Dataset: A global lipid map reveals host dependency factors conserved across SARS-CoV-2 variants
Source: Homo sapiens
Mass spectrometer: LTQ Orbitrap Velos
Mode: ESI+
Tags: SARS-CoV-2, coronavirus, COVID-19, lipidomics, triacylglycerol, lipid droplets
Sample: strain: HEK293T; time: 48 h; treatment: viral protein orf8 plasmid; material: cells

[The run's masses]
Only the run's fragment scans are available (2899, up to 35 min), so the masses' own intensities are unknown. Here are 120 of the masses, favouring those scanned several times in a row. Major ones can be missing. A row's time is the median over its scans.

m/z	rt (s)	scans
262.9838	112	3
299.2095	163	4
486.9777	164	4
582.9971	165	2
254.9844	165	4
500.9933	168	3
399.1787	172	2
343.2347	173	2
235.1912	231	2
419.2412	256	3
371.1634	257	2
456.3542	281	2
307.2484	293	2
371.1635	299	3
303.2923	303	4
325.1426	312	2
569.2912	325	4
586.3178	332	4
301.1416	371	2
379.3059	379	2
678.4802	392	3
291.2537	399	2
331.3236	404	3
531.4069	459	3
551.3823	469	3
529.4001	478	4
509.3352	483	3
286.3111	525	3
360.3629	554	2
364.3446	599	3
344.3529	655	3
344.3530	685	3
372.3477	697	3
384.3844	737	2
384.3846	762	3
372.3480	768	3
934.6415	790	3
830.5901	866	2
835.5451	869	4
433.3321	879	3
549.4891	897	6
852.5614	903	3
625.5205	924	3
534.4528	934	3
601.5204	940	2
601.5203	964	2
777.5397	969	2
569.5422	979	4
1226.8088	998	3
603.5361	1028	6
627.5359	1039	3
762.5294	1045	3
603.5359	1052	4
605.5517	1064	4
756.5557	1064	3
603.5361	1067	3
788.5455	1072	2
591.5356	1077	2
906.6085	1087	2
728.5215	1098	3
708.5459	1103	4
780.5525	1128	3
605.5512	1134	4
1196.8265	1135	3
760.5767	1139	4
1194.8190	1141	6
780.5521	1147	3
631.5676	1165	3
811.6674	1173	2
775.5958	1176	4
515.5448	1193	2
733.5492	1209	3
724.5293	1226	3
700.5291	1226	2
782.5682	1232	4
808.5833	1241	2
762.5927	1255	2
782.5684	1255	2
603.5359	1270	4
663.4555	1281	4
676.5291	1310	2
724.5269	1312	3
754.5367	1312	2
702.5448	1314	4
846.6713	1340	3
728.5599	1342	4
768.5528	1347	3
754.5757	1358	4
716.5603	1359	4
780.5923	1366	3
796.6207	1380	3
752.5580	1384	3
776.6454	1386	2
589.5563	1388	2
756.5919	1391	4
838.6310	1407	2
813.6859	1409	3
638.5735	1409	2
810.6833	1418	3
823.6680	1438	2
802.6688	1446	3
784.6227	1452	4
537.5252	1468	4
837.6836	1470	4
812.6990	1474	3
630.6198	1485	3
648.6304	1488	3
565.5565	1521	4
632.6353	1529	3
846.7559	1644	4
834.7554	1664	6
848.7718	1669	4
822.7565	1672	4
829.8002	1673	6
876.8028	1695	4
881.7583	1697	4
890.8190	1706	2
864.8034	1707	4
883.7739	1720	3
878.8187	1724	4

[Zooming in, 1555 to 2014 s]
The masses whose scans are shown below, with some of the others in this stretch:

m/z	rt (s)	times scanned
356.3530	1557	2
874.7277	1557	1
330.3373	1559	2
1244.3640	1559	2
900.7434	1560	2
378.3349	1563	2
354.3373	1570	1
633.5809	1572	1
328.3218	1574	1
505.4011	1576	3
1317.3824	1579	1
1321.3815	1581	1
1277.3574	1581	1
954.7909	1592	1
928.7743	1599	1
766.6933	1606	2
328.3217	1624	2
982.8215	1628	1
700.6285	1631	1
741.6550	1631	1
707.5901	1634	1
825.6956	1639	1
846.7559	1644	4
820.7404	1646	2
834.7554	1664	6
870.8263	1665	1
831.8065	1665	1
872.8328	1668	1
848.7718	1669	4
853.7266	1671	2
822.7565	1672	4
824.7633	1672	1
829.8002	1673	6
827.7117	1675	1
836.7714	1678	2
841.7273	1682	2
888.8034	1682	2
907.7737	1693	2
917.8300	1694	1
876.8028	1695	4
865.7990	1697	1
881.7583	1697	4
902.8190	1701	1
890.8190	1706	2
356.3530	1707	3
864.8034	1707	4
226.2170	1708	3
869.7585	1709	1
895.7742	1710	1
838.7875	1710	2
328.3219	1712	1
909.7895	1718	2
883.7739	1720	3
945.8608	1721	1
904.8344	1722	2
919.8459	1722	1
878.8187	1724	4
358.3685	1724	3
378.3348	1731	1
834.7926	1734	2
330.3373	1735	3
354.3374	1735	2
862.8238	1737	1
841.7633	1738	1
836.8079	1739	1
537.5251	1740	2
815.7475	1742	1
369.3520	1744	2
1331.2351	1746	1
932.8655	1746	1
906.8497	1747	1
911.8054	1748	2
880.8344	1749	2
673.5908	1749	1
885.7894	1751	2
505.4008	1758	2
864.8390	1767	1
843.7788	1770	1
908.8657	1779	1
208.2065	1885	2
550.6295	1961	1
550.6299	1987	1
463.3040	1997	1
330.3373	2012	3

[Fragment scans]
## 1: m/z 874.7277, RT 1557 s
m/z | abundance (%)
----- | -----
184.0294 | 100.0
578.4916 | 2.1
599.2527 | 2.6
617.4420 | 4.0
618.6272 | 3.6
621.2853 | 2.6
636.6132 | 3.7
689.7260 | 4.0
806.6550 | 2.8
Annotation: Ion formula C50H101NO8P+; adduct and structure open. Class: Glycerophospholipids. This scan alone may not settle the call.
Fragment ions: m/z 184.0294 C8H9O3P+•

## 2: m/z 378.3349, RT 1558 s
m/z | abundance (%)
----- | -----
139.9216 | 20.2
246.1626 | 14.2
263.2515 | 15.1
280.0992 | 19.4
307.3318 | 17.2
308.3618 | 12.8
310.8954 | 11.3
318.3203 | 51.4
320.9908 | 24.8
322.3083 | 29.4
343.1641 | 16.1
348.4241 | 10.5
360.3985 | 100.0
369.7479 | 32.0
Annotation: Ion formula C22H45NNaO2+; adduct and structure open. Another ion of the same compound would help confirm this. Much of the strong signal is not assigned to this ion.

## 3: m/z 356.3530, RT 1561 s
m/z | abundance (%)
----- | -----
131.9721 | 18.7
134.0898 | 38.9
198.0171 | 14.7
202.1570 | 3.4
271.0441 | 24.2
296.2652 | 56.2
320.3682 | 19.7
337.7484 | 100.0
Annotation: Ion formula C22H46NO2+; adduct and structure open. Much of the strong signal is not assigned to this ion.

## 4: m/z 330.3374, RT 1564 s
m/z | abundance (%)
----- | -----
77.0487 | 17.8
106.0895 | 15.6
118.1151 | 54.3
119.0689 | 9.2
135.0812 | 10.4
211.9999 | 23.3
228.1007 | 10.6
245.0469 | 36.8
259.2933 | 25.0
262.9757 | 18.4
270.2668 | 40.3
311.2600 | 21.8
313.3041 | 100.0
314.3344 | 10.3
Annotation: C20H44NO2+; most likely C20H40O2 as [M+NH4]+. No structure assigned. Much of the strong signal is not assigned to this ion.

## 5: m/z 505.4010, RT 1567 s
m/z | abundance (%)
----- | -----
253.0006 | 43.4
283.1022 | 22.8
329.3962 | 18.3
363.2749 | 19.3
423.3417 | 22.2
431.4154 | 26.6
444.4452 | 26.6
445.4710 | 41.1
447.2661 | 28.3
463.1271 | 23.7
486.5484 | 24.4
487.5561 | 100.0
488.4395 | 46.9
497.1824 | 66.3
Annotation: Best ion formula, uncertain: C30H53N2O4+. This scan alone may not settle the call. Much of the strong signal is not assigned to this ion.

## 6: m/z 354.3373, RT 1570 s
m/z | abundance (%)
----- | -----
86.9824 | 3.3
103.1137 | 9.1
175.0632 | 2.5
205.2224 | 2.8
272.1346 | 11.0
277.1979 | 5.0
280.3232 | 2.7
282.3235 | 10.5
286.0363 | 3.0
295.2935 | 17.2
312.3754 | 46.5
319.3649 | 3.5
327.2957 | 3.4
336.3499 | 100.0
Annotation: Best ion formula, uncertain: C22H44NO2+. This scan alone may not settle the call. Much of the strong signal is not assigned to this ion.

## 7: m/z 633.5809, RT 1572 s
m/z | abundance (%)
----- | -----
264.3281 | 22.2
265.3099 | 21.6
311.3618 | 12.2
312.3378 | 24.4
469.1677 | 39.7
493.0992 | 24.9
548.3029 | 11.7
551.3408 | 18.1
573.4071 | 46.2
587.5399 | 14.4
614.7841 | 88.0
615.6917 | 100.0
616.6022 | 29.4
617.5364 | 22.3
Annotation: Best ion formula, uncertain: C39H78NaO4+. Another ion of the same compound would help confirm this.

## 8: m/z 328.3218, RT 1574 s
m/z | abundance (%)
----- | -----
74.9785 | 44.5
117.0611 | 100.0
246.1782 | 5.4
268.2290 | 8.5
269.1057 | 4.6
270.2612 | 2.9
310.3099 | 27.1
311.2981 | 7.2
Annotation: Ion formula C20H42NO2+; adduct and structure open. Much of the strong signal is not assigned to this ion.

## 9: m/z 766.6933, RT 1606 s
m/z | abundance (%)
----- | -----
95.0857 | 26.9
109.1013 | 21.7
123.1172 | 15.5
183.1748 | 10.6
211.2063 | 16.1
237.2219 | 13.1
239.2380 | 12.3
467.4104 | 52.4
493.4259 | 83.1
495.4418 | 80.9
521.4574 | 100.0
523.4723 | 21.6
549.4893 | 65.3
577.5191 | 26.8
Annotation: Level 3: TG 44:1 | C47H88O6 | [M+NH4]+.
Fragment ions: m/z 95.0857 C7H11+; m/z 109.1013 C8H13+; m/z 123.1172 C9H15+; m/z 183.1748 C12H23O+; m/z 211.2063 C14H27O+; m/z 237.2219 C16H29O+; m/z 239.2380 C16H31O+; m/z 467.4104 C29H55O4+; m/z 493.4259 C31H57O4+; m/z 495.4418 C31H59O4+; m/z 521.4574 C33H61O4+; m/z 523.4723 C33H63O4+; m/z 549.4893 C35H65O4+; m/z 577.5191 C37H69O4+

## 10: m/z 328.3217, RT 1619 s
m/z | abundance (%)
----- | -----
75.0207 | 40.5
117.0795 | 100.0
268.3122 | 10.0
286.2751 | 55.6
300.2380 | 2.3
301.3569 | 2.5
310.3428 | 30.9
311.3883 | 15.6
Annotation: Ion formula C20H42NO2+; adduct and structure open.
Fragment ions: m/z 286.2751 C17H36NO2+ (loss of C3H6)

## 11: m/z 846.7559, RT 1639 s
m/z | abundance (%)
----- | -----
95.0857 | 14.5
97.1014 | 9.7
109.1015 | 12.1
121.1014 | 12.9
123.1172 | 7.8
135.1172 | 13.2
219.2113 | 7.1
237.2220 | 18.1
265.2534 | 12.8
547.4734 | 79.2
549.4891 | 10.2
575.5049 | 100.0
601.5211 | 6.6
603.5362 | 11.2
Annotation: [M+NH4]+ of TG 50:3, C53H96O6 (rule-based lipid annotation). Only the total of carbons and double bonds is known.
Fragment ions: m/z 95.0857 C7H11+; m/z 97.1014 C7H13+; m/z 109.1015 C8H13+; m/z 121.1014 C9H13+; m/z 123.1172 C9H15+; m/z 135.1172 C10H15+; m/z 219.2113 C16H27+; m/z 237.2220 C16H29O+; m/z 265.2534 C18H33O+; m/z 547.4734 C35H63O4+; m/z 549.4891 C35H65O4+; m/z 575.5049 C37H67O4+; m/z 601.5211 C39H69O4+; m/z 603.5362 C39H71O4+

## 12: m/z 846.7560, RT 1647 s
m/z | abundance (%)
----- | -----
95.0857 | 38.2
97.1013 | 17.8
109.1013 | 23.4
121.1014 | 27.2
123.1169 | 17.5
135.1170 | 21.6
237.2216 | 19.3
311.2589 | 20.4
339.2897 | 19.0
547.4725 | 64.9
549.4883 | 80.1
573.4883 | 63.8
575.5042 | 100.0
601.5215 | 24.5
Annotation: triacylglycerol; TG 50:3; C53H96O6; [M+NH4]+. Sum composition; the individual chains are not resolved.
Fragment ions: m/z 95.0857 C7H11+; m/z 97.1013 C7H13+; m/z 109.1013 C8H13+; m/z 121.1014 C9H13+; m/z 123.1169 C9H15+; m/z 135.1170 C10H15+; m/z 237.2216 C16H29O+; m/z 311.2589 C19H35O3+; m/z 339.2897 C21H39O3+; m/z 547.4725 C35H63O4+; m/z 549.4883 C35H65O4+; m/z 573.4883 C37H65O4+; m/z 575.5042 C37H67O4+; m/z 601.5215 C39H69O4+

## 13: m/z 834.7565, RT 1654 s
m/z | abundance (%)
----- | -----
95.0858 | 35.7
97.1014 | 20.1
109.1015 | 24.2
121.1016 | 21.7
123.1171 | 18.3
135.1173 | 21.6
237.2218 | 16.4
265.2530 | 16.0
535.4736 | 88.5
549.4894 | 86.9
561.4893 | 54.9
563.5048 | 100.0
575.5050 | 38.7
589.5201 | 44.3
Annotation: Lipid: TG 49:2 (C52H96O6, [M+NH4]+).
Fragment ions: m/z 95.0858 C7H11+; m/z 97.1014 C7H13+; m/z 109.1015 C8H13+; m/z 121.1016 C9H13+; m/z 123.1171 C9H15+; m/z 135.1173 C10H15+; m/z 237.2218 C16H29O+; m/z 265.2530 C18H33O+; m/z 535.4736 C34H63O4+; m/z 549.4894 C35H65O4+; m/z 561.4893 C36H65O4+; m/z 563.5048 C36H67O4+; m/z 575.5050 C37H67O4+; m/z 589.5201 C38H69O4+

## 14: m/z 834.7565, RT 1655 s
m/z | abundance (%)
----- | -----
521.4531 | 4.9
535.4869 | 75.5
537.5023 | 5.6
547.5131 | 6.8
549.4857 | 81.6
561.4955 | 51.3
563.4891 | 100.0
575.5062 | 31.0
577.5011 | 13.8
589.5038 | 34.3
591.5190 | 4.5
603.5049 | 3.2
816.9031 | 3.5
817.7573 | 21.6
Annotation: triacylglycerol; TG 49:2; C52H96O6; [M+NH4]+.
Fragment ions: m/z 575.5062 C37H67O4+

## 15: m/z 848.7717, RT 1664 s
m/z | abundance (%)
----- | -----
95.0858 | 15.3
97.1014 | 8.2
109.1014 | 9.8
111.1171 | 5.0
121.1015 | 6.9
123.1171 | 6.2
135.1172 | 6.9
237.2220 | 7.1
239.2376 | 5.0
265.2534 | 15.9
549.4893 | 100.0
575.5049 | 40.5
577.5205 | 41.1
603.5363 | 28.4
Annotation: Level 3: TG 50:2 | C53H98O6 | [M+NH4]+.
Fragment ions: m/z 95.0858 C7H11+; m/z 97.1014 C7H13+; m/z 109.1014 C8H13+; m/z 111.1171 C8H15+; m/z 121.1015 C9H13+; m/z 123.1171 C9H15+; m/z 135.1172 C10H15+; m/z 237.2220 C16H29O+; m/z 239.2376 C16H31O+; m/z 265.2534 C18H33O+; m/z 549.4893 C35H65O4+; m/z 575.5049 C37H67O4+; m/z 577.5205 C37H69O4+; m/z 603.5363 C39H71O4+

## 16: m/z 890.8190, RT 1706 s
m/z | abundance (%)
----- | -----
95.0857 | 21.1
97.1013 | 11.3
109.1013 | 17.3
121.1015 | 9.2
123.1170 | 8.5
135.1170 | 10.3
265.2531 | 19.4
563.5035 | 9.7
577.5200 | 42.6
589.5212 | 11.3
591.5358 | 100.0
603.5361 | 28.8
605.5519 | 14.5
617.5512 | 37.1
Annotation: [M+NH4]+ of TG 53:2, C56H104O6 (rule-based lipid annotation).
Fragment ions: m/z 95.0857 C7H11+; m/z 97.1013 C7H13+; m/z 109.1013 C8H13+; m/z 121.1015 C9H13+; m/z 123.1170 C9H15+; m/z 135.1170 C10H15+; m/z 265.2531 C18H33O+; m/z 563.5035 C36H67O4+; m/z 577.5200 C37H69O4+; m/z 589.5212 C38H69O4+; m/z 591.5358 C38H71O4+; m/z 603.5361 C39H71O4+; m/z 605.5519 C39H73O4+; m/z 617.5512 C40H73O4+

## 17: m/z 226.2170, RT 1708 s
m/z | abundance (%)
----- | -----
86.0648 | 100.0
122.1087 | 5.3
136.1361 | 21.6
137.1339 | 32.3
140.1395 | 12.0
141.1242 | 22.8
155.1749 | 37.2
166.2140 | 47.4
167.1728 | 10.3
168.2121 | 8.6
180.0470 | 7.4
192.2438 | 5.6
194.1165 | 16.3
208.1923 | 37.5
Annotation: Best ion formula, uncertain: C14H28NO+. This scan alone may not settle the call. Much of the strong signal is not assigned to this ion.

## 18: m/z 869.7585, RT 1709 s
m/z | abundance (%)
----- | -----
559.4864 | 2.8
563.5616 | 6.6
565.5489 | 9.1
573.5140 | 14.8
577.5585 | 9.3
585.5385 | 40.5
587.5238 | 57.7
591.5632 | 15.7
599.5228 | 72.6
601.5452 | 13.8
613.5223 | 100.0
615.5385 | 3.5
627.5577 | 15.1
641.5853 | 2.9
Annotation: Best ion formula, uncertain: C56H101O6+. This scan alone may not settle the call.

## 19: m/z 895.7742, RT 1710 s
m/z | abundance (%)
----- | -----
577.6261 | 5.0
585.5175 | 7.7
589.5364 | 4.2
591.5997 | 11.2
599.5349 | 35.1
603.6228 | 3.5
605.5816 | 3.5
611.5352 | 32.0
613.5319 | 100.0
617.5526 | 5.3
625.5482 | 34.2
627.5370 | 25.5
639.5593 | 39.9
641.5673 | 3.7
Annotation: Comes out with scan 16, and the two masses fit one molecule, C56H104O6, as [M+NH4]+ there and [M+Na]+ here. That would make the ion C56H104NaO6+.

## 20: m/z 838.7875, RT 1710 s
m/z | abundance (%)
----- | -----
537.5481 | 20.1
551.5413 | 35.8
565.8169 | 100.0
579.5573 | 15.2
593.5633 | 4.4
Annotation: Best ion formula, uncertain: C52H104NO6+. Much of the strong signal is not assigned to this ion.

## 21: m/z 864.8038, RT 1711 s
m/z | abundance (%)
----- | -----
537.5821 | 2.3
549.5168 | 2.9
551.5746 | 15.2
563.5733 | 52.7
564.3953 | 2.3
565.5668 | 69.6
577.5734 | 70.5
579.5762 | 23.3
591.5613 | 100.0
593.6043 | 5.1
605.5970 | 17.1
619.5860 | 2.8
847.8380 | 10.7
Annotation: Ion formula C54H106NO6+; adduct and structure open. This scan alone may not settle the call.

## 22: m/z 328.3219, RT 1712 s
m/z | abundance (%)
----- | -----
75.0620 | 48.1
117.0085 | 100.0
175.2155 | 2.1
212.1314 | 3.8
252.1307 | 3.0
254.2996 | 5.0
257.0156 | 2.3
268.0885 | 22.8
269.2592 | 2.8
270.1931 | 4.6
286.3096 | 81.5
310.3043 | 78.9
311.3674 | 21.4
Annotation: Best ion formula, uncertain: C20H42NO2+. Much of the strong signal is not assigned to this ion.

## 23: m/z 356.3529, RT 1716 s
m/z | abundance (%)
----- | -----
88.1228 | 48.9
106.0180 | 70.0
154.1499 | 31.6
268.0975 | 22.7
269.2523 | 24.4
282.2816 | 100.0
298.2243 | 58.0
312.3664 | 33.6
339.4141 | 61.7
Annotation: Ion formula C22H46NO2+; adduct and structure open.

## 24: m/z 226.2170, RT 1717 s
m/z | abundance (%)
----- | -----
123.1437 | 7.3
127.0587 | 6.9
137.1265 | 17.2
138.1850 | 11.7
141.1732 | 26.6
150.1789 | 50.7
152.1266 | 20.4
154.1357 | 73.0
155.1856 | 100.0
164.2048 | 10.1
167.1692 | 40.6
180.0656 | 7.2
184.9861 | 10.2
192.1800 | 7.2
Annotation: Best ion formula, uncertain: C14H28NO+. This scan alone may not settle the call. Much of the strong signal is not assigned to this ion.

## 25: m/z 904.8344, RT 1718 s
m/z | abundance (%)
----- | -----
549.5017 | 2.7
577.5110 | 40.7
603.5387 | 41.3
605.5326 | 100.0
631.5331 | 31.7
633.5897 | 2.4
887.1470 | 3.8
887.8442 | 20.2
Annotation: Best ion formula, uncertain: C57H110NO6+. This scan alone may not settle the call.

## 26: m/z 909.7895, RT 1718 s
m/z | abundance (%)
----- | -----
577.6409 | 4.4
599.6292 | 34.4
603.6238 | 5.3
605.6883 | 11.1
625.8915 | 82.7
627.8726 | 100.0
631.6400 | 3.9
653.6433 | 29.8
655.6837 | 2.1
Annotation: Ion formula C57H106NaO6+; adduct and structure open. This scan alone may not settle the call. Much of the strong signal is not assigned to this ion.

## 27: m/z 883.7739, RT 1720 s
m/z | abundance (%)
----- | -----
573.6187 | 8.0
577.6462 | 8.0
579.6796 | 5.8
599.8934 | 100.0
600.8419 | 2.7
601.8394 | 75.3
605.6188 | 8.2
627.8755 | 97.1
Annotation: Ion formula C55H104NaO6+; adduct and structure open. This scan alone may not settle the call. Much of the strong signal is not assigned to this ion.

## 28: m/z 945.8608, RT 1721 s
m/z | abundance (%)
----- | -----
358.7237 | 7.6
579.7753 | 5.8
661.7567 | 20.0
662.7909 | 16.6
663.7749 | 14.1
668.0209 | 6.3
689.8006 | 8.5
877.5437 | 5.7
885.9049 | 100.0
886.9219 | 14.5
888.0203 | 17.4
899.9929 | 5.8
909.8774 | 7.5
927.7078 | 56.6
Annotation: Best ion formula, uncertain: C59H113N2O6+. Another ion of the same compound would help confirm this.

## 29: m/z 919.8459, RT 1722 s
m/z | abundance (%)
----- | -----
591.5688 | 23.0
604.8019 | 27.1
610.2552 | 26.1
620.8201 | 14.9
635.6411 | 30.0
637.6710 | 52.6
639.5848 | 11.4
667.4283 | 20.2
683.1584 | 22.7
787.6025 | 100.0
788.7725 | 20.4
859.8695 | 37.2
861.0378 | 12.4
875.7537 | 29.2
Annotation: Best ion formula, uncertain: C57H111N2O6+. Another ion of the same compound would help confirm this.

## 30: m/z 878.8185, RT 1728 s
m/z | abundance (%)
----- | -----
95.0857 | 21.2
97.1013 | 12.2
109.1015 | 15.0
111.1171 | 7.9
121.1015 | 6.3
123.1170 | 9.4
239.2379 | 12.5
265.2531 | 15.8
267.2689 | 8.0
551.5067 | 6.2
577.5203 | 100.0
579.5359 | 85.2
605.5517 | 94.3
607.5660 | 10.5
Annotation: triacylglycerol; TG 52:1; C55H104O6; [M+NH4]+.
Fragment ions: m/z 95.0857 C7H11+; m/z 97.1013 C7H13+; m/z 109.1015 C8H13+; m/z 111.1171 C8H15+; m/z 121.1015 C9H13+; m/z 123.1170 C9H15+; m/z 239.2379 C16H31O+; m/z 265.2531 C18H33O+; m/z 267.2689 C18H35O+; m/z 577.5203 C37H69O4+; m/z 579.5359 C37H71O4+; m/z 605.5517 C39H73O4+; m/z 607.5660 C39H75O4+

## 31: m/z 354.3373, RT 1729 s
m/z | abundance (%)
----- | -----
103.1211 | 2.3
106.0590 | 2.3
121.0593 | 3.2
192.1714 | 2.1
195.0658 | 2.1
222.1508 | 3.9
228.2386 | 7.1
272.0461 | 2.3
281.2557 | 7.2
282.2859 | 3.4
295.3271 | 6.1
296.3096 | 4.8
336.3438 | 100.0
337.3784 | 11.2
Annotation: Best ion formula, uncertain: C22H44NO2+. Much of the strong signal is not assigned to this ion.

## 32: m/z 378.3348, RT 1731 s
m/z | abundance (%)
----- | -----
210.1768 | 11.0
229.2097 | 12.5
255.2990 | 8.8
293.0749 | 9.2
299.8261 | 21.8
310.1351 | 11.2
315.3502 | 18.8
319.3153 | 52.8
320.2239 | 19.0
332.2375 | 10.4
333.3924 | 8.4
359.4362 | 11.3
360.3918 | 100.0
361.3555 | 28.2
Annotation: Ion formula C22H45NNaO2+; adduct and structure open. Another ion of the same compound would help confirm this. Much of the strong signal is not assigned to this ion.

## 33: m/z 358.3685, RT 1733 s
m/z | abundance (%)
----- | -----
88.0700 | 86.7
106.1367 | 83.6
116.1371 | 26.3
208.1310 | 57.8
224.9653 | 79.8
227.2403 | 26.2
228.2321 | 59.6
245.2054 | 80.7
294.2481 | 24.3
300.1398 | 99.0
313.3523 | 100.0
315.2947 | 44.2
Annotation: Best ion formula, uncertain: C22H48NO2+. Much of the strong signal is not assigned to this ion.

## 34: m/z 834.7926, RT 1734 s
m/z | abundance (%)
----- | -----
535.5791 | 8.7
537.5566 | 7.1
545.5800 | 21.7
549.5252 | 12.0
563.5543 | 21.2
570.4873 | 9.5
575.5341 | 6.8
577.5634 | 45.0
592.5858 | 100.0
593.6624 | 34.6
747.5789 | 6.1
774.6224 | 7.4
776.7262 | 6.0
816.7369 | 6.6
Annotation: Best ion formula, uncertain: C53H104NO5+.

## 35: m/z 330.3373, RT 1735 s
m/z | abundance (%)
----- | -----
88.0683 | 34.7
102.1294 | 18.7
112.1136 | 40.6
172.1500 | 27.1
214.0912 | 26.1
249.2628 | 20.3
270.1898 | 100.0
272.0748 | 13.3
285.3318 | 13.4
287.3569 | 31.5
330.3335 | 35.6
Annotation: Best ion formula, uncertain: C20H44NO2+. Much of the strong signal is not assigned to this ion.

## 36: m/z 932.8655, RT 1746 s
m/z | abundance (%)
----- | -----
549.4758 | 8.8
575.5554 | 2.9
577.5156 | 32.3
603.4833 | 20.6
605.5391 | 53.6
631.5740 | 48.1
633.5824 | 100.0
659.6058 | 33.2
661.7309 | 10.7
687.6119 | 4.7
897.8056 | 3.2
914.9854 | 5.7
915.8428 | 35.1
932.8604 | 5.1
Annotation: Ion formula C59H114NO6+; adduct and structure open. Class: Glycerolipids.
Fragment ions: m/z 605.5391 C38H71NO4+•; m/z 633.5824 C41H77O4+; m/z 932.8604 C59H114NO6+ (precursor)

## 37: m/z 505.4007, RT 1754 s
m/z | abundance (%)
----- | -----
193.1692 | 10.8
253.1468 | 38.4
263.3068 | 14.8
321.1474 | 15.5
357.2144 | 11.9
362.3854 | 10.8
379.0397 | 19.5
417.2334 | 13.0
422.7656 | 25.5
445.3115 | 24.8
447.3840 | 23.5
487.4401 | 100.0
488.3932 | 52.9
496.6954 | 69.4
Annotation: Best ion formula, uncertain: C30H53N2O4+. This scan alone may not settle the call. Much of the strong signal is not assigned to this ion.

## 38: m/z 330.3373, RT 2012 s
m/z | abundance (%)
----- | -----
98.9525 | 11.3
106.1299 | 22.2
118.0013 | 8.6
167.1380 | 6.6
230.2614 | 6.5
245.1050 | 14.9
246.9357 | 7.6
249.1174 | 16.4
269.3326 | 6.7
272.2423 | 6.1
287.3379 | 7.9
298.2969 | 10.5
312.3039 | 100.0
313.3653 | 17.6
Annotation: Ion formula C20H44NO2+; adduct and structure open.

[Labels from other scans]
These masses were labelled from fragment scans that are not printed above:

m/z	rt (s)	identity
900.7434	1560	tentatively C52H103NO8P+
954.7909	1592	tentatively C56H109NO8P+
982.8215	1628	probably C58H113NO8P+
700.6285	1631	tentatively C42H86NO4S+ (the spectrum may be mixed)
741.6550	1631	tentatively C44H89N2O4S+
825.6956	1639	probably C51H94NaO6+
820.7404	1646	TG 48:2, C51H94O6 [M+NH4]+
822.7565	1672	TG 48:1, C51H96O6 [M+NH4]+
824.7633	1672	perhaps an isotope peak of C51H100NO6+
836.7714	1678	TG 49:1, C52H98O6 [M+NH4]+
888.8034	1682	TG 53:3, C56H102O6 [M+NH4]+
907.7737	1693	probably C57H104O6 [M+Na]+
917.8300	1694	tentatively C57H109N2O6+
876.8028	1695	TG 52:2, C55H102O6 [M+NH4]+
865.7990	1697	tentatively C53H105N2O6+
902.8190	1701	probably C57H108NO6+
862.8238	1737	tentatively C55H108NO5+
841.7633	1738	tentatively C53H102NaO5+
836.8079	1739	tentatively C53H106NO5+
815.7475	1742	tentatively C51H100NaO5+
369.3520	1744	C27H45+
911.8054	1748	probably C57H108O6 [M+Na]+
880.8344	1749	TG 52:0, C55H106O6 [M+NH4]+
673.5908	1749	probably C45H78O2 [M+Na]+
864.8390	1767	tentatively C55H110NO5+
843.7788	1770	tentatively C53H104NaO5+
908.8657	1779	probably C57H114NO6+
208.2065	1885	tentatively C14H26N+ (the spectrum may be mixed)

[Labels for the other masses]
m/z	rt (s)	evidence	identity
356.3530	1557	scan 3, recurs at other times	probably C22H46NO2+ (the spectrum may be mixed) (perhaps background, or a peak's tail)
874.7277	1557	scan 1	probably C50H101NO8P+
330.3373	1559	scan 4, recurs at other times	probably C20H40O2 [M+NH4]+ (the spectrum may be mixed) (perhaps background, or a peak's tail)
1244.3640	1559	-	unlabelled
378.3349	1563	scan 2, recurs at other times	probably C22H45NNaO2+ (the spectrum may be mixed) (perhaps background, or a peak's tail)
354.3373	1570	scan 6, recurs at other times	tentatively C22H44NO2+ (the spectrum may be mixed) (perhaps background, or a peak's tail)
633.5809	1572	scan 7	tentatively C39H78NaO4+
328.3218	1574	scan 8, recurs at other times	probably C20H42NO2+ (the spectrum may be mixed) (perhaps background, or a peak's tail)
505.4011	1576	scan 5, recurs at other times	tentatively C30H53N2O4+ (the spectrum may be mixed) (perhaps background, or a peak's tail)
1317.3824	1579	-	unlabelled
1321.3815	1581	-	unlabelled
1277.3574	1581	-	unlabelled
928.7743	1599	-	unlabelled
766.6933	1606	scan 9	TG 44:1, C47H88O6 [M+NH4]+
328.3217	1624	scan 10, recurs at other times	C20H42NO2+ (perhaps background, or a peak's tail)
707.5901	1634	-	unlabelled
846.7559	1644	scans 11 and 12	TG 50:3, C53H96O6 [M+NH4]+
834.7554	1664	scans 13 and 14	TG 49:2, C52H96O6 [M+NH4]+
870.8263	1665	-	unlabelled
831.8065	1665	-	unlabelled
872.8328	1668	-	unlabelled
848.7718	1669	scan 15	TG 50:2, C53H98O6 [M+NH4]+
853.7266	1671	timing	probably [M+Na]+ of the molecule that gives 848.7718 (TG 50:2)
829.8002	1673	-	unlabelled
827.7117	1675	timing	probably [M+Na]+ of the molecule that gives 822.7565 (TG 48:1)
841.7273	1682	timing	probably [M+Na]+ of the molecule that gives 836.7714 (TG 49:1)
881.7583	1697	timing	probably [M+Na]+ of the molecule that gives 876.8028 (TG 52:2)
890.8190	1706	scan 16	TG 53:2, C56H104O6 [M+NH4]+
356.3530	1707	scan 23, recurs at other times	probably C22H46NO2+ (perhaps background, or a peak's tail)
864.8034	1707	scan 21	probably C54H106NO6+
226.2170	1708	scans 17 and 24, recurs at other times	tentatively C14H28NO+ (the spectrum may be mixed) (perhaps background, or a peak's tail)
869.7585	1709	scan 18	tentatively C56H101O6+
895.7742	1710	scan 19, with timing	probably [M+Na]+ of the molecule that gives 890.8190 (TG 53:2)
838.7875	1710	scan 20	tentatively C52H104NO6+ (the spectrum may be mixed)
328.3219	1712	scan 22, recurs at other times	tentatively C20H42NO2+ (the spectrum may be mixed) (perhaps background, or a peak's tail)
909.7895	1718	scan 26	probably C57H106NaO6+ (the spectrum may be mixed)
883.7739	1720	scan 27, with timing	probably [M+Na]+ of the molecule that gives 878.8187 (TG 52:1)
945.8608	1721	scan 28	tentatively C59H113N2O6+
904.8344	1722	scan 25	tentatively C57H110NO6+
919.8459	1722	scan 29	tentatively C57H111N2O6+
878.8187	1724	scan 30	TG 52:1, C55H104O6 [M+NH4]+
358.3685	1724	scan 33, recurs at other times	tentatively C22H48NO2+ (the spectrum may be mixed) (perhaps background, or a peak's tail)
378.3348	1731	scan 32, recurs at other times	probably C22H45NNaO2+ (the spectrum may be mixed) (perhaps background, or a peak's tail)
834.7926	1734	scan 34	tentatively C53H104NO5+
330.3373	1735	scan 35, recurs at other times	tentatively C20H44NO2+ (the spectrum may be mixed) (perhaps background, or a peak's tail)
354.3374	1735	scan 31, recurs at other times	tentatively C22H44NO2+ (the spectrum may be mixed) (perhaps background, or a peak's tail)
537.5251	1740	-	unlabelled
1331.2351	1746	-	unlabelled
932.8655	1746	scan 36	C59H114NO6+
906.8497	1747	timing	probably [M+NH4]+ of the molecule that gives 911.8054 (C57H108O6)
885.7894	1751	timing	probably [M+Na]+ of the molecule that gives 880.8344 (TG 52:0)
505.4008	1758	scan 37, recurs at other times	tentatively C30H53N2O4+ (the spectrum may be mixed) (perhaps background, or a peak's tail)
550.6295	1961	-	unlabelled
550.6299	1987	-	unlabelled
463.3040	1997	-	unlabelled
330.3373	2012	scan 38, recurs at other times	C20H44NO2+ (perhaps background, or a peak's tail)

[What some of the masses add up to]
- At 1669 s, 2 masses probably come from one molecule, TG 50:2 (C53H98O6): 848.7718 [M+NH4]+ and 853.7266 [M+Na]+.
- At 1672 s, 2 masses probably come from one molecule, TG 48:1 (C51H96O6): 822.7565 [M+NH4]+ and 827.7117 [M+Na]+.
- At 1678 s, 2 masses probably come from one molecule, TG 49:1 (C52H98O6): 836.7714 [M+NH4]+ and 841.7273 [M+Na]+.
- At 1695 s, 2 masses probably come from one molecule, TG 52:2 (C55H102O6): 876.8028 [M+NH4]+ and 881.7583 [M+Na]+.
- At 1706 s, 2 masses probably come from one molecule, TG 53:2 (C56H104O6): 890.8190 [M+NH4]+ and 895.7742 [M+Na]+.
- At 1724 s, 2 masses probably come from one molecule, TG 52:1 (C55H104O6): 878.8187 [M+NH4]+ and 883.7739 [M+Na]+.
- At 1748 s, 2 masses probably come from one molecule, C57H108O6: 911.8054 [M+Na]+ and 906.8497 [M+NH4]+.
- At 1749 s, 2 masses probably come from one molecule, TG 52:0 (C55H106O6): 880.8344 [M+NH4]+ and 885.7894 [M+Na]+.